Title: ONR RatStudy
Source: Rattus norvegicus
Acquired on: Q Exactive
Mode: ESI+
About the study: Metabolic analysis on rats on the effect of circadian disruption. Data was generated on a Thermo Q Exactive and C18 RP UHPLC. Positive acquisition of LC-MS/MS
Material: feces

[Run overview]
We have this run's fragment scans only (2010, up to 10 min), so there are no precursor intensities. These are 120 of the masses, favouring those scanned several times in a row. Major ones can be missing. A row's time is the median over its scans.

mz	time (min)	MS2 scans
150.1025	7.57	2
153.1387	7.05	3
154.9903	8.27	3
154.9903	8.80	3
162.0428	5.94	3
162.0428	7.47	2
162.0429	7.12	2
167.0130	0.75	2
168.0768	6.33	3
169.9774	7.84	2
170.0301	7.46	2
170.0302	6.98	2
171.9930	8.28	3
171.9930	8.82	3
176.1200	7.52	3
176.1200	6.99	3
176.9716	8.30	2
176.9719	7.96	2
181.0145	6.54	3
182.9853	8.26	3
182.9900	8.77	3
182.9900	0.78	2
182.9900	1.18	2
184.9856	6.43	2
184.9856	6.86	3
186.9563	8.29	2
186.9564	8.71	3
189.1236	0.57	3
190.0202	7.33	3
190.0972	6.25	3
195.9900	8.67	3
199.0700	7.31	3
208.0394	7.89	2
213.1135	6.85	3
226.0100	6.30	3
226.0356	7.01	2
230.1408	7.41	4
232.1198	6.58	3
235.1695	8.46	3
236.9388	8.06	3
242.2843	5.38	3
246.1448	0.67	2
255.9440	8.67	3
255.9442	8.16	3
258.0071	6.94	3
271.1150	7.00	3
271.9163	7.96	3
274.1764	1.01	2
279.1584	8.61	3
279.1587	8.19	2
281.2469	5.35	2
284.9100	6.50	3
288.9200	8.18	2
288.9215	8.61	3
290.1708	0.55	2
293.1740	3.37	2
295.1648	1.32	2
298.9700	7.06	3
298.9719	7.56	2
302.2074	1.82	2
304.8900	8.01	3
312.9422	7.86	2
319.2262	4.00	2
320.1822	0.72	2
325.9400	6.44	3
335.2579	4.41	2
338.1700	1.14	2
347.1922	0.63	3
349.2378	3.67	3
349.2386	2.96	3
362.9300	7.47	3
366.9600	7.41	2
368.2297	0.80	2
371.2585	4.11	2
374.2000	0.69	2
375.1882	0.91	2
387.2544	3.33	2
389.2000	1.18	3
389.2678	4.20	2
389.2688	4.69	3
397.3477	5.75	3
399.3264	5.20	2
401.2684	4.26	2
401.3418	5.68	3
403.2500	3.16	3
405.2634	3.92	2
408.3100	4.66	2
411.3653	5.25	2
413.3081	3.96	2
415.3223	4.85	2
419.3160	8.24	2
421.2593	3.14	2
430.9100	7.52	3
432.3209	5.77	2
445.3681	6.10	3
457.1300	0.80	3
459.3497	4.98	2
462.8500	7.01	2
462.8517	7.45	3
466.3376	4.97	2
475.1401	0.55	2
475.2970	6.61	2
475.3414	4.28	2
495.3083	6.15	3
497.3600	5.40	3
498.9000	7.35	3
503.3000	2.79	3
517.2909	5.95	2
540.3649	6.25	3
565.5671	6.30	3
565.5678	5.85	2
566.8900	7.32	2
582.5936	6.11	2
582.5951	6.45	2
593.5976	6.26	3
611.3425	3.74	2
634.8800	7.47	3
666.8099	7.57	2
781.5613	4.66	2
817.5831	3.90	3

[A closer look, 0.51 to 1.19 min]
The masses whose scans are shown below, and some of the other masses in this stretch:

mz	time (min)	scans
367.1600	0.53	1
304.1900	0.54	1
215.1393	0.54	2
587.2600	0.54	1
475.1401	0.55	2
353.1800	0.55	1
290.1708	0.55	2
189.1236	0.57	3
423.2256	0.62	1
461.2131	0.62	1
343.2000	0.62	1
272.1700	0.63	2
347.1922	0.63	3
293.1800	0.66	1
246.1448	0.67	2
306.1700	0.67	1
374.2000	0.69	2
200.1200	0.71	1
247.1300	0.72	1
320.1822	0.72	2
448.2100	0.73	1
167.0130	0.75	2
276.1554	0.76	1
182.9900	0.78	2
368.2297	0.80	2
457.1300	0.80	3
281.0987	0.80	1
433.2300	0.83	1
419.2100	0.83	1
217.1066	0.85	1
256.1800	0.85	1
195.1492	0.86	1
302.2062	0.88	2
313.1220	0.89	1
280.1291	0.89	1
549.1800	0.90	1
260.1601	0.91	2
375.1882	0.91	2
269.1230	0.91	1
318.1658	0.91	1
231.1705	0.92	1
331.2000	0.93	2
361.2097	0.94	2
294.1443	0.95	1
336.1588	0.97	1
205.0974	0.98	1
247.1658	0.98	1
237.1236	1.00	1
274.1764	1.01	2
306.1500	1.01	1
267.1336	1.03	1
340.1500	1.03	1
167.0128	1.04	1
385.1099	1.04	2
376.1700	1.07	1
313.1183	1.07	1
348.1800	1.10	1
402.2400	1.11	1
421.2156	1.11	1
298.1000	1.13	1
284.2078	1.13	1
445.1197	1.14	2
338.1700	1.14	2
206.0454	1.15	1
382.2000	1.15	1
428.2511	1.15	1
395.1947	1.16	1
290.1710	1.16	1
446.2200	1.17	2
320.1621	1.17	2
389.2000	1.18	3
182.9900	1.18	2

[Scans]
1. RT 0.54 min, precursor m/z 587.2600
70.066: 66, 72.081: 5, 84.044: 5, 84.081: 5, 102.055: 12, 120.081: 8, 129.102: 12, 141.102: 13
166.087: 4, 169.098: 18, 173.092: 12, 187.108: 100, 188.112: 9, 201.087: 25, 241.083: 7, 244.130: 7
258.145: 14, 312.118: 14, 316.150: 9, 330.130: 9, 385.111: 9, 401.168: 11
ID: Small ions: 120.081 C8H10N+, 102.055 C4H8NO2+, 70.066 C4H8N+.

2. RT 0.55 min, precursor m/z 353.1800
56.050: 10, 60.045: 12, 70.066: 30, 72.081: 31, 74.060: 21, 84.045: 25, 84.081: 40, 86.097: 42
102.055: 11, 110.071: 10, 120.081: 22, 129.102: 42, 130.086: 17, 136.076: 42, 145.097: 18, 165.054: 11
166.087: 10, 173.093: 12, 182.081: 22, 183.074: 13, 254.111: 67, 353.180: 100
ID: Small ions: 145.097 C6H13N2O2+, 120.081 C8H10N+, 102.055 C4H8NO2+, 86.097 C5H12N+, 84.081 C5H10N+, 84.045 C4H6NO+, 74.060 C3H8NO+, 72.081 C4H10N+, 70.066 C4H8N+, 60.045 C2H6NO+, 56.050 C3H6N+. Ranked ion formulas (unconfirmed): C14H26N4NaO5+, score 0.10.

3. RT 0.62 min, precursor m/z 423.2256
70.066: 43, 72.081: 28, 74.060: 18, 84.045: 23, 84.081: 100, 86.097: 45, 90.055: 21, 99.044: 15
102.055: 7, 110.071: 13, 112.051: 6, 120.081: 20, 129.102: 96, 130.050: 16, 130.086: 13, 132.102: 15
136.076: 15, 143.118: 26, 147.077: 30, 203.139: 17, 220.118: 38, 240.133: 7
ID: [M+H]+ of C20H30N4O6; a weak lead is glutamylphenylalanyllysine, NCCCCC(NC(=O)C(Cc1ccccc1)NC(=O)C(N)CCC(=O)O)C(=O)O or something close to it.
Fragment ions: 240.133 C11H18N3O3+; 220.118 C9H18NO5+; 203.139 C9H19N2O3+; 147.077 C5H11N2O3+; 143.118 C7H15N2O+; 136.076 C8H10NO+; 132.102 C6H14NO2+; 130.086 C6H12NO2+; 130.050 C5H8NO3+; 129.102 C6H13N2O+; 120.081 C8H10N+; 112.051 C4H6N3O+; 110.071 C5H8N3+; 102.055 C4H8NO2+; 99.044 C5H7O2+; 90.055 C3H8NO2+; 86.097 C5H12N+; 84.081 C5H10N+; 84.045 C4H6NO+; 74.060 C3H8NO+; 72.081 C4H10N+; 70.066 C4H8N+

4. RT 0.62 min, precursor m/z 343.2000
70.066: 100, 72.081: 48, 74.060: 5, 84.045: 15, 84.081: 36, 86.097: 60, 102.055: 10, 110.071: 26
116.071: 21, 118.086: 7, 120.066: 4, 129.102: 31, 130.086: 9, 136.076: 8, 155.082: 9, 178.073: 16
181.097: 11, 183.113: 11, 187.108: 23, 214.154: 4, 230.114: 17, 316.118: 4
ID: Best ion formula, uncertain: C15H27N4O5+. This ion alone may not settle the call.
Fragment ions: 230.114 C9H16N3O4+; 214.154 C10H20N3O2+; 187.108 C8H15N2O3+; 183.113 C9H15N2O2+; 181.097 C9H13N2O2+; 178.073 C9H10N2O2+•; 155.082 C7H11N2O2+; 136.076 C8H10NO+; 130.086 C6H12NO2+; 129.102 C6H13N2O+; 118.086 C5H12NO2+; 116.071 C5H10NO2+; 110.071 C5H8N3+; 102.055 C4H8NO2+; 86.097 C5H12N+; 84.081 C5H10N+; 84.045 C4H6NO+; 74.060 C3H8NO+; 72.081 C4H10N+; 70.066 C4H8N+

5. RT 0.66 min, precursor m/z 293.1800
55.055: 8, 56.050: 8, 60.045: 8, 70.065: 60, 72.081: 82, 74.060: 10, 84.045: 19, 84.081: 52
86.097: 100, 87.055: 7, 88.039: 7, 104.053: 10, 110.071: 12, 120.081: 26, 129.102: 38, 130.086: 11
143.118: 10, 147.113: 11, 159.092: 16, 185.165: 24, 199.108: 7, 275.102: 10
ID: Small ions: 159.092 C10H11N2+, 147.113 C6H15N2O2+, 120.081 C8H10N+, 88.039 C3H6NO2+, 87.055 C3H7N2O+, 86.097 C5H12N+, 84.081 C5H10N+, 84.045 C4H6NO+, 74.060 C3H8NO+, 72.081 C4H10N+, 70.065 C4H8N+, 60.045 C2H6NO+, 56.050 C3H6N+, 55.055 C4H7+.

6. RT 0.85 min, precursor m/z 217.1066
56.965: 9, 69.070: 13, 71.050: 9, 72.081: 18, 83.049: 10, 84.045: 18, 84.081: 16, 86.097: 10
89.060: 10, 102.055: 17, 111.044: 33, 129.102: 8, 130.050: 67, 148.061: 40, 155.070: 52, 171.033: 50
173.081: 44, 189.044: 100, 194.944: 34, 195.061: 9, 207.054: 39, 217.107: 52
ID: Best ion formula, uncertain: C9H14N4NaO+. This scan alone may not settle the call.

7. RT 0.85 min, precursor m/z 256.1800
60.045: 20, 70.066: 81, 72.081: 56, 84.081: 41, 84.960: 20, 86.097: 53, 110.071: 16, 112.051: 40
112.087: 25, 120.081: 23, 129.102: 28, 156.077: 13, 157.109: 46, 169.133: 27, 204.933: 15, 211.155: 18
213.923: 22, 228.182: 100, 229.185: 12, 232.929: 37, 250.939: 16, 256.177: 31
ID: Small ions: 120.081 C8H10N+, 86.097 C5H12N+, 84.081 C5H10N+, 72.081 C4H10N+, 70.066 C4H8N+.

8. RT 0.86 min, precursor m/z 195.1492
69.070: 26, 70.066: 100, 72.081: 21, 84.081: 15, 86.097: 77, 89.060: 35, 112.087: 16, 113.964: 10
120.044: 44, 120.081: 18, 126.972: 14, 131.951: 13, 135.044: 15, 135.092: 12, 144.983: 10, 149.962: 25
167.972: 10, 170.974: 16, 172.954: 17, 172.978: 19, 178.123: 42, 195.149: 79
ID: Ion C11H19N2O+, likely [M+NH4]+ of C11H15NO; structure open.
Fragment ions: 195.149 C11H19N2O+ precursor; 178.123 C11H16NO+ loss of NH3; 135.092 C8H11N2+ loss of C3H8O; 120.081 C8H10N+ loss of C3H9NO; 86.097 C5H12N+; 84.081 C5H10N+; 72.081 C4H10N+; 70.066 C4H8N+; 69.070 C5H9+

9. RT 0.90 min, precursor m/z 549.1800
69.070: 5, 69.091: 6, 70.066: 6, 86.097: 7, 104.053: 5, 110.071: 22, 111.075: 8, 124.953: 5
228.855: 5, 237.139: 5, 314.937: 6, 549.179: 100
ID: Small ions: 86.097 C5H12N+, 70.066 C4H8N+, 69.070 C5H9+.

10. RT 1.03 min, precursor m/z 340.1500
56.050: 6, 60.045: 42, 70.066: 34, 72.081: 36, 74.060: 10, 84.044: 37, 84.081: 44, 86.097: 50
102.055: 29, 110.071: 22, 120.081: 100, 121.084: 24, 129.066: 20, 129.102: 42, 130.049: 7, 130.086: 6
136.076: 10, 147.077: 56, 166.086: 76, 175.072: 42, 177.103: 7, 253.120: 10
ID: [M+H]+ of C15H21N3O6; a weak lead is Ser-Ser-Phe, NC(CO)C(=O)NC(CO)C(=O)NC(Cc1ccccc1)C(=O)O or something close to it.
Fragment ions: 253.120 C12H17N2O4+ loss of C3H5NO2; 177.103 C10H13N2O+; 175.072 C6H11N2O4+; 166.086 C9H12NO2+; 147.077 C5H11N2O3+; 136.076 C8H10NO+; 130.086 C6H12NO2+; 130.049 C5H8NO3+; 129.102 C6H13N2O+; 129.066 C5H9N2O2+; 120.081 C8H10N+; 110.071 C5H8N3+; 102.055 C4H8NO2+; 86.097 C5H12N+; 84.081 C5H10N+; 84.044 C4H6NO+; 74.060 C3H8NO+; 72.081 C4H10N+; 70.066 C4H8N+; 60.045 C2H6NO+; 56.050 C3H6N+

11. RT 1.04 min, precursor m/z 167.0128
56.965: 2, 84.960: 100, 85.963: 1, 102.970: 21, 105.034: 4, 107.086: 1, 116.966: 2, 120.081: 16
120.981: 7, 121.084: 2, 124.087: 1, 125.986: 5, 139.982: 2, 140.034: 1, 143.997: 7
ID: Likely calcium adduct ion: CaC5H7N2O2+.

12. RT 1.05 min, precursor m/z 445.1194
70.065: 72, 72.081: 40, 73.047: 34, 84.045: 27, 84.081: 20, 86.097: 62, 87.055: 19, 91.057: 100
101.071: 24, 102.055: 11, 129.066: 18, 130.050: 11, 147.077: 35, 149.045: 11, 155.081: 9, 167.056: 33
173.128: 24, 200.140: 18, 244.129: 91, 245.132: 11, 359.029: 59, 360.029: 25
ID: [M+K]+ of C20H26N2O5S; a weak lead is alacepril, CC(=O)SCC(C)C(=O)N1CCCC1C(=O)NC(Cc1ccccc1)C(=O)O or something close to it.
Fragment ions: 173.128 C8H17N2O2+; 155.081 C7H11N2O2+; 149.045 C5H9O5+; 147.077 C5H11N2O3+; 130.050 C5H8NO3+; 129.066 C5H9N2O2+; 102.055 C4H8NO2+; 101.071 C4H9N2O+; 91.057 C4H11S+; 87.055 C3H7N2O+; 86.097 C5H12N+; 84.081 C5H10N+; 84.045 C4H6NO+; 72.081 C4H10N+; 70.065 C4H8N+
Ranked candidates for C20H26N2O5S [M+K]+: alacepril, CC(=O)SCC(C)C(=O)N1CCCC1C(=O)NC(Cc1ccccc1)C(=O)O, p=34%; none of these, p=66%

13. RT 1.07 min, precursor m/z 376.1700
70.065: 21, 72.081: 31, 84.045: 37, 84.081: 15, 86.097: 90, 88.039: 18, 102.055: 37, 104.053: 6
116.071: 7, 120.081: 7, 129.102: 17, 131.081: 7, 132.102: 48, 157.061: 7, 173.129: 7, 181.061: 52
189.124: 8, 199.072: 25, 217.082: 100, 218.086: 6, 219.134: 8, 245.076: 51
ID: Ion C15H26N3O8+, likely [M+H]+ of C15H25N3O8; structure open. Likely class: Polypeptides.
Fragment ions: 245.076 C9H13N2O6+; 219.134 C9H19N2O4+; 217.082 C8H13N2O5+; 199.072 C8H11N2O4+; 189.124 C8H17N2O3+; 181.061 C8H9N2O3+; 173.129 C8H17N2O2+; 157.061 C6H9N2O3+; 132.102 C6H14NO2+; 131.081 C5H11N2O2+; 129.102 C6H13N2O+; 120.081 C8H10N+; 116.071 C5H10NO2+; 102.055 C4H8NO2+; 88.039 C3H6NO2+; 86.097 C5H12N+; 84.081 C5H10N+; 84.045 C4H6NO+; 72.081 C4H10N+; 70.065 C4H8N+
Ranked candidates for C15H25N3O8 [M+H]+: Asp-Glu-Ile, CCC(C)C(NC(=O)C(CCC(=O)O)NC(=O)C(N)CC(=O)O)C(=O)O, p=12%; Asp-Glu-Leu, CC(C)CC(NC(=O)C(CCC(=O)O)NC(=O)C(N)CC(=O)O)C(=O)O, p=10%; Glu-Asp-Leu, CC(C)CC(NC(=O)C(CC(=O)O)NC(=O)C(N)CCC(=O)O)C(=O)O, p=3%; none of these, p=75%

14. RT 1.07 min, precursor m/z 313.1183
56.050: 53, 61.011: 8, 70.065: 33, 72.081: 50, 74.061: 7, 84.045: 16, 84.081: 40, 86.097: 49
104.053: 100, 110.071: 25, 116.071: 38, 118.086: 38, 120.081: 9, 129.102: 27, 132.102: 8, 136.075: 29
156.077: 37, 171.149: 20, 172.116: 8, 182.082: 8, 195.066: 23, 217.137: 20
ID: Small ions: 120.081 C8H10N+, 118.086 C5H12NO2+, 116.071 C5H10NO2+, 86.097 C5H12N+, 84.081 C5H10N+, 84.045 C4H6NO+, 74.061 C3H8NO+, 72.081 C4H10N+, 70.065 C4H8N+, 56.050 C3H6N+.

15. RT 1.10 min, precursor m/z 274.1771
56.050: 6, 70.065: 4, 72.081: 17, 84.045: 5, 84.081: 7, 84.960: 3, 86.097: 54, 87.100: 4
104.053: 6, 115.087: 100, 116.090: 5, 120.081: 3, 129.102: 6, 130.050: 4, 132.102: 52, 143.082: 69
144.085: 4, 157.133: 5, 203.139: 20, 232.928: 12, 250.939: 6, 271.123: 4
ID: Ion C12H24N3O4+, likely [M+H]+ of C12H23N3O4; structure open.
Fragment ions: 203.139 C9H19N2O3+ loss of C3H5NO; 157.133 C8H17N2O+; 143.082 C6H11N2O2+; 132.102 C6H14NO2+; 129.102 C6H13N2O+; 115.087 C5H11N2O+; 86.097 C5H12N+; 84.081 C5H10N+; 84.045 C4H6NO+; 72.081 C4H10N+; 70.065 C4H8N+; 56.050 C3H6N+

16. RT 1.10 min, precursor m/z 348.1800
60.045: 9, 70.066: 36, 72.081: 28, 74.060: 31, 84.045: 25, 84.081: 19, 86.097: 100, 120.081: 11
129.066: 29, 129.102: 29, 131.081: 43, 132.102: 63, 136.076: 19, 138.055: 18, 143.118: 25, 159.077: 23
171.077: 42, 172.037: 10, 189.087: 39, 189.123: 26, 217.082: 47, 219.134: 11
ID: Small ions: 131.081 C5H11N2O2+, 120.081 C8H10N+, 86.097 C5H12N+, 84.081 C5H10N+, 84.045 C4H6NO+, 74.060 C3H8NO+, 72.081 C4H10N+, 70.066 C4H8N+, 60.045 C2H6NO+.

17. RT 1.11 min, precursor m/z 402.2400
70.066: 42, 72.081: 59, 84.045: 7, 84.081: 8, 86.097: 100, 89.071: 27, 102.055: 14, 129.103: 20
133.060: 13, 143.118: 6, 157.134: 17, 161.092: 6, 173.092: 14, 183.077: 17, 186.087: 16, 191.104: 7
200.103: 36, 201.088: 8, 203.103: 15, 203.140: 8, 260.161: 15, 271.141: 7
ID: Small ions: 129.103 C6H13N2O+, 102.055 C4H8NO2+, 89.071 C3H9N2O+, 86.097 C5H12N+, 84.081 C5H10N+, 84.045 C4H6NO+, 72.081 C4H10N+, 70.066 C4H8N+. Ranked ion formulas (unconfirmed): C22H32N3O4+, score 0.09.

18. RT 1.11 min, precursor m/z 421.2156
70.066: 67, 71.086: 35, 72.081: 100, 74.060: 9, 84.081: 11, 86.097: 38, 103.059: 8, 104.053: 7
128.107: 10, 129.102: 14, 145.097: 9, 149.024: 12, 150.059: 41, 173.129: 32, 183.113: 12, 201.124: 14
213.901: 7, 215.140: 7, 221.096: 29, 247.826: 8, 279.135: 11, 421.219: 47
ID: Small ions: 145.097 C6H13N2O2+, 86.097 C5H12N+, 84.081 C5H10N+, 74.060 C3H8NO+, 72.081 C4H10N+, 71.086 C5H11+, 70.066 C4H8N+. Ranked ion formulas (unconfirmed): C22H33N2O4S+, score 0.18.

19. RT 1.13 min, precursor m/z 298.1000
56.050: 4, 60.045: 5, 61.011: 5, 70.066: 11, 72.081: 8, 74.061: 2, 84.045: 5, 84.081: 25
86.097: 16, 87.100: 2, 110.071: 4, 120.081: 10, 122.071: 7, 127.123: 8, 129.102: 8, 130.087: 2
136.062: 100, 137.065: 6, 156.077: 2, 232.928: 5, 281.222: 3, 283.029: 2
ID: Small ions: 120.081 C8H10N+, 86.097 C5H12N+, 84.081 C5H10N+, 72.081 C4H10N+, 70.066 C4H8N+.

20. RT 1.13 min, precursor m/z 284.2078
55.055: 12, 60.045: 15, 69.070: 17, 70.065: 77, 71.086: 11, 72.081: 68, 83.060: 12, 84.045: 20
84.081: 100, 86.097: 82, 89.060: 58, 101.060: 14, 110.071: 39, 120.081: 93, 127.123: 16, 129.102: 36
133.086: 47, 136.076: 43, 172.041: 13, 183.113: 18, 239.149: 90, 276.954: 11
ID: Ion formula C12H30NO6+; adduct and structure open. Likely class: Organooxygen compounds. This scan alone may not settle the call.
Fragment ions: 239.149 C10H23O6+ loss of C2H7N; 133.086 C6H13O3+; 101.060 C5H9O2+; 89.060 C4H9O2+; 71.086 C5H11+; 69.070 C5H9+; 55.055 C4H7+

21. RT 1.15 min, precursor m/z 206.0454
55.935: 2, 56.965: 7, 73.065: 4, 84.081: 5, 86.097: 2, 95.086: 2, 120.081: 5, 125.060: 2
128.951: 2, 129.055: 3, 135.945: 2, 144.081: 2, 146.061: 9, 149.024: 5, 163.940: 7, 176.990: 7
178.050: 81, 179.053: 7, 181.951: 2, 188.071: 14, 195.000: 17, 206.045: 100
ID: Ion C10H8NO4+, likely [M+H]+ of C10H7NO4; structure open.
Fragment ions: 206.045 C10H8NO4+ precursor; 178.050 C9H8NO3+ loss of CO; 149.024 C8H5O3+ loss of C2H3NO
Ranked candidates for C10H7NO4 [M+H]+: xanthurenic acid, O=C(O)c1cc(O)c2cccc(O)c2n1, p=26%; 4,8-dioxo-1,5-dihydroquinoline-2-carboxylic acid, O=C(O)c1cc(=O)c2c([nH]1)C(=O)C=CC2, p=5%; none of these, p=69%

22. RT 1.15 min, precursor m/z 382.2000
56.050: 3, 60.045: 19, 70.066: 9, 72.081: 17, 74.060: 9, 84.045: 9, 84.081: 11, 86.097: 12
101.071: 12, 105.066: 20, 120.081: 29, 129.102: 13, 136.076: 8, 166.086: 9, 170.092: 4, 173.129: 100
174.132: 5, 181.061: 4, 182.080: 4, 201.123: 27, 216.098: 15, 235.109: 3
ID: Best ion formula, uncertain: C18H28N3O6+. This scan alone may not settle the call.
Fragment ions: 216.098 C8H14N3O4+; 201.123 C9H17N2O3+; 182.080 C9H12NO3+; 173.129 C8H17N2O2+; 166.086 C9H12NO2+; 136.076 C8H10NO+; 129.102 C6H13N2O+; 120.081 C8H10N+; 105.066 C3H9N2O2+; 101.071 C4H9N2O+; 86.097 C5H12N+; 84.081 C5H10N+; 84.045 C4H6NO+; 74.060 C3H8NO+; 72.081 C4H10N+; 70.066 C4H8N+; 60.045 C2H6NO+

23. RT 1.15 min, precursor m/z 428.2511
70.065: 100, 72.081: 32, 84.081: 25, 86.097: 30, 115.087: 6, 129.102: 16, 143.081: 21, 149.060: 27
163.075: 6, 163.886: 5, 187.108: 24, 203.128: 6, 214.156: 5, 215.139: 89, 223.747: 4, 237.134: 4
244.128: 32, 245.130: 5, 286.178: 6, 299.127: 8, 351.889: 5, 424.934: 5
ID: Small ions: 143.081 C6H11N2O2+, 115.087 C5H11N2O+, 86.097 C5H12N+, 84.081 C5H10N+, 72.081 C4H10N+, 70.065 C4H8N+.

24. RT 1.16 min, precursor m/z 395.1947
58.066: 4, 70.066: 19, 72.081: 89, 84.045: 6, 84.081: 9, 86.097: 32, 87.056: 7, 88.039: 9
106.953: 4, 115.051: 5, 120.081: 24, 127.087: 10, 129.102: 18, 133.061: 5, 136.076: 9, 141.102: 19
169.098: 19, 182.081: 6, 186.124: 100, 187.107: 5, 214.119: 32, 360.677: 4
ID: [M+H]+ of C18H26N4O6; a weak lead is Asn-Val-Tyr, CC(C)C(NC(=O)C(N)CC(N)=O)C(=O)NC(Cc1ccc(O)cc1)C(=O)O or something close to it.
Fragment ions: 214.119 C9H16N3O3+; 187.107 C8H15N2O3+; 186.124 C8H16N3O2+; 182.081 C9H12NO3+; 169.098 C8H13N2O2+; 141.102 C7H13N2O+; 136.076 C8H10NO+; 133.061 C4H9N2O3+; 129.102 C6H13N2O+; 127.087 C6H11N2O+; 120.081 C8H10N+; 115.051 C4H7N2O2+; 88.039 C3H6NO2+; 87.056 C3H7N2O+; 86.097 C5H12N+; 84.081 C5H10N+; 84.045 C4H6NO+; 72.081 C4H10N+; 70.066 C4H8N+

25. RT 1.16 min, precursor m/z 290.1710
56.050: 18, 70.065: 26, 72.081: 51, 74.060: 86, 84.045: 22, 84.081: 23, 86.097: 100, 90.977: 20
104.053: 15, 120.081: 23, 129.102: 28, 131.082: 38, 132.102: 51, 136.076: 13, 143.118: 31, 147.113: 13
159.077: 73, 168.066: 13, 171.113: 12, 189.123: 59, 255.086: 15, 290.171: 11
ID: Ion C12H24N3O5+, likely [M+H]+ of C12H23N3O5; structure open.
Fragment ions: 290.171 C12H24N3O5+ precursor; 189.123 C8H17N2O3+; 171.113 C8H15N2O2+; 159.077 C6H11N2O3+; 147.113 C6H15N2O2+; 143.118 C7H15N2O+; 136.076 C8H10NO+; 132.102 C6H14NO2+; 131.082 C5H11N2O2+; 129.102 C6H13N2O+; 120.081 C8H10N+; 86.097 C5H12N+; 84.081 C5H10N+; 84.045 C4H6NO+; 74.060 C3H8NO+; 72.081 C4H10N+; 70.065 C4H8N+; 56.050 C3H6N+
Ranked candidates for C12H23N3O5 [M+H]+: Thr-Gly-Leu, CC(C)CC(NC(=O)CNC(=O)C(N)C(C)O)C(=O)O, p=29%; Thr-Gly-Ile, CCC(C)C(NC(=O)CNC(=O)C(N)C(C)O)C(=O)O, p=13%; none of these, p=58%

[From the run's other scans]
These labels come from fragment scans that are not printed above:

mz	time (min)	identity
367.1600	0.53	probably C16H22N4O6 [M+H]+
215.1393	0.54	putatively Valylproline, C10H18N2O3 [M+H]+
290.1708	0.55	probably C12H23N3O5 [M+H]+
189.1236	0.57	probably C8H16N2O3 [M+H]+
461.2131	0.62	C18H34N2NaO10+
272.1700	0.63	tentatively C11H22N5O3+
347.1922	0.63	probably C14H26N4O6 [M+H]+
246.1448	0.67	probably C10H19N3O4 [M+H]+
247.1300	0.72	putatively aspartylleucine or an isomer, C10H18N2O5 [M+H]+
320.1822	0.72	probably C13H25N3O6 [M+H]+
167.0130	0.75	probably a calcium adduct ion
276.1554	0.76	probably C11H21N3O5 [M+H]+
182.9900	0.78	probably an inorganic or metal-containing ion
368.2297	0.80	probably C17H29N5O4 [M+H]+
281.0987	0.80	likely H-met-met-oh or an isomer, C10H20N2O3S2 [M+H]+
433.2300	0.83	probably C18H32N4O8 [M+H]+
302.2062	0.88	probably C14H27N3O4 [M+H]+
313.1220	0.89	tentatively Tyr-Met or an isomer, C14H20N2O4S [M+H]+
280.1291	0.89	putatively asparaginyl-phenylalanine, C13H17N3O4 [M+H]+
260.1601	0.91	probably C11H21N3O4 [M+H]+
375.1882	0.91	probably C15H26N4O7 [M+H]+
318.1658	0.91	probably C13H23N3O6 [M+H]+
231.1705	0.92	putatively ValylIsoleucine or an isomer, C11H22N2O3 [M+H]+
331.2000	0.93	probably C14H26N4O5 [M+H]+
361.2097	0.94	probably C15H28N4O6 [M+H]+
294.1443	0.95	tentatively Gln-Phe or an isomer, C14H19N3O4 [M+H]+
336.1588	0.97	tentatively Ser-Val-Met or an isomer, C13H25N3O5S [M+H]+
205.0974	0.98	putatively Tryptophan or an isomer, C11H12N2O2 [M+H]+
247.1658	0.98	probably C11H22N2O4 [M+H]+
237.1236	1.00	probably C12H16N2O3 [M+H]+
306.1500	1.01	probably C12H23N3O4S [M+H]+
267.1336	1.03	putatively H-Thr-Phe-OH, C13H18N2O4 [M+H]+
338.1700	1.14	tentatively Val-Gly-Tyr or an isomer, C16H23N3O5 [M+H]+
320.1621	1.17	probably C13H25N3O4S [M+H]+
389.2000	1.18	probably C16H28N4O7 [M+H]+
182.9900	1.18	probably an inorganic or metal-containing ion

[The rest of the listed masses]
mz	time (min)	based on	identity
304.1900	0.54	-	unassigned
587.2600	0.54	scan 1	unassigned
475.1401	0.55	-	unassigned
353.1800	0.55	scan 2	unassigned
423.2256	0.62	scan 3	tentatively glutamylphenylalanyllysine or an isomer, C20H30N4O6 [M+H]+
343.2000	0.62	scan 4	tentatively C15H27N4O5+
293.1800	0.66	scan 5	unassigned
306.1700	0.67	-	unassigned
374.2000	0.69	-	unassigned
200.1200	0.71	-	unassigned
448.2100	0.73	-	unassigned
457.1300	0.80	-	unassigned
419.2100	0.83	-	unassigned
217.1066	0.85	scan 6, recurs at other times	tentatively C9H14N4NaO+ (perhaps background, or a peak's tail)
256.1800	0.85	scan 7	unassigned
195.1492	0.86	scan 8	probably C11H15NO [M+NH4]+
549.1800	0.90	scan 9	unassigned
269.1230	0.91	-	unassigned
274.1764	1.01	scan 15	probably C12H23N3O4 [M+H]+
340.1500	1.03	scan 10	tentatively Ser-Ser-Phe or an isomer, C15H21N3O6 [M+H]+
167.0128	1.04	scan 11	probably a calcium adduct ion
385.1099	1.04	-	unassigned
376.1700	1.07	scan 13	probably C15H25N3O8 [M+H]+
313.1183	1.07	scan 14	unassigned
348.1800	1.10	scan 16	unassigned
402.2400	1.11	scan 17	unassigned
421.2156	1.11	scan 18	unassigned
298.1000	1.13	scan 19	unassigned
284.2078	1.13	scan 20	probably C12H30NO6+
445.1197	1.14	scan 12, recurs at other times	tentatively alacepril or an isomer, C20H26N2O5S [M+K]+ (perhaps background, or a peak's tail)
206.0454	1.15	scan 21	probably C10H7NO4 [M+H]+
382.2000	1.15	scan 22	tentatively C18H28N3O6+
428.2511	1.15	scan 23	unassigned
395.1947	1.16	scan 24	tentatively Asn-Val-Tyr or an isomer, C18H26N4O6 [M+H]+
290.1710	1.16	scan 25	probably C12H23N3O5 [M+H]+
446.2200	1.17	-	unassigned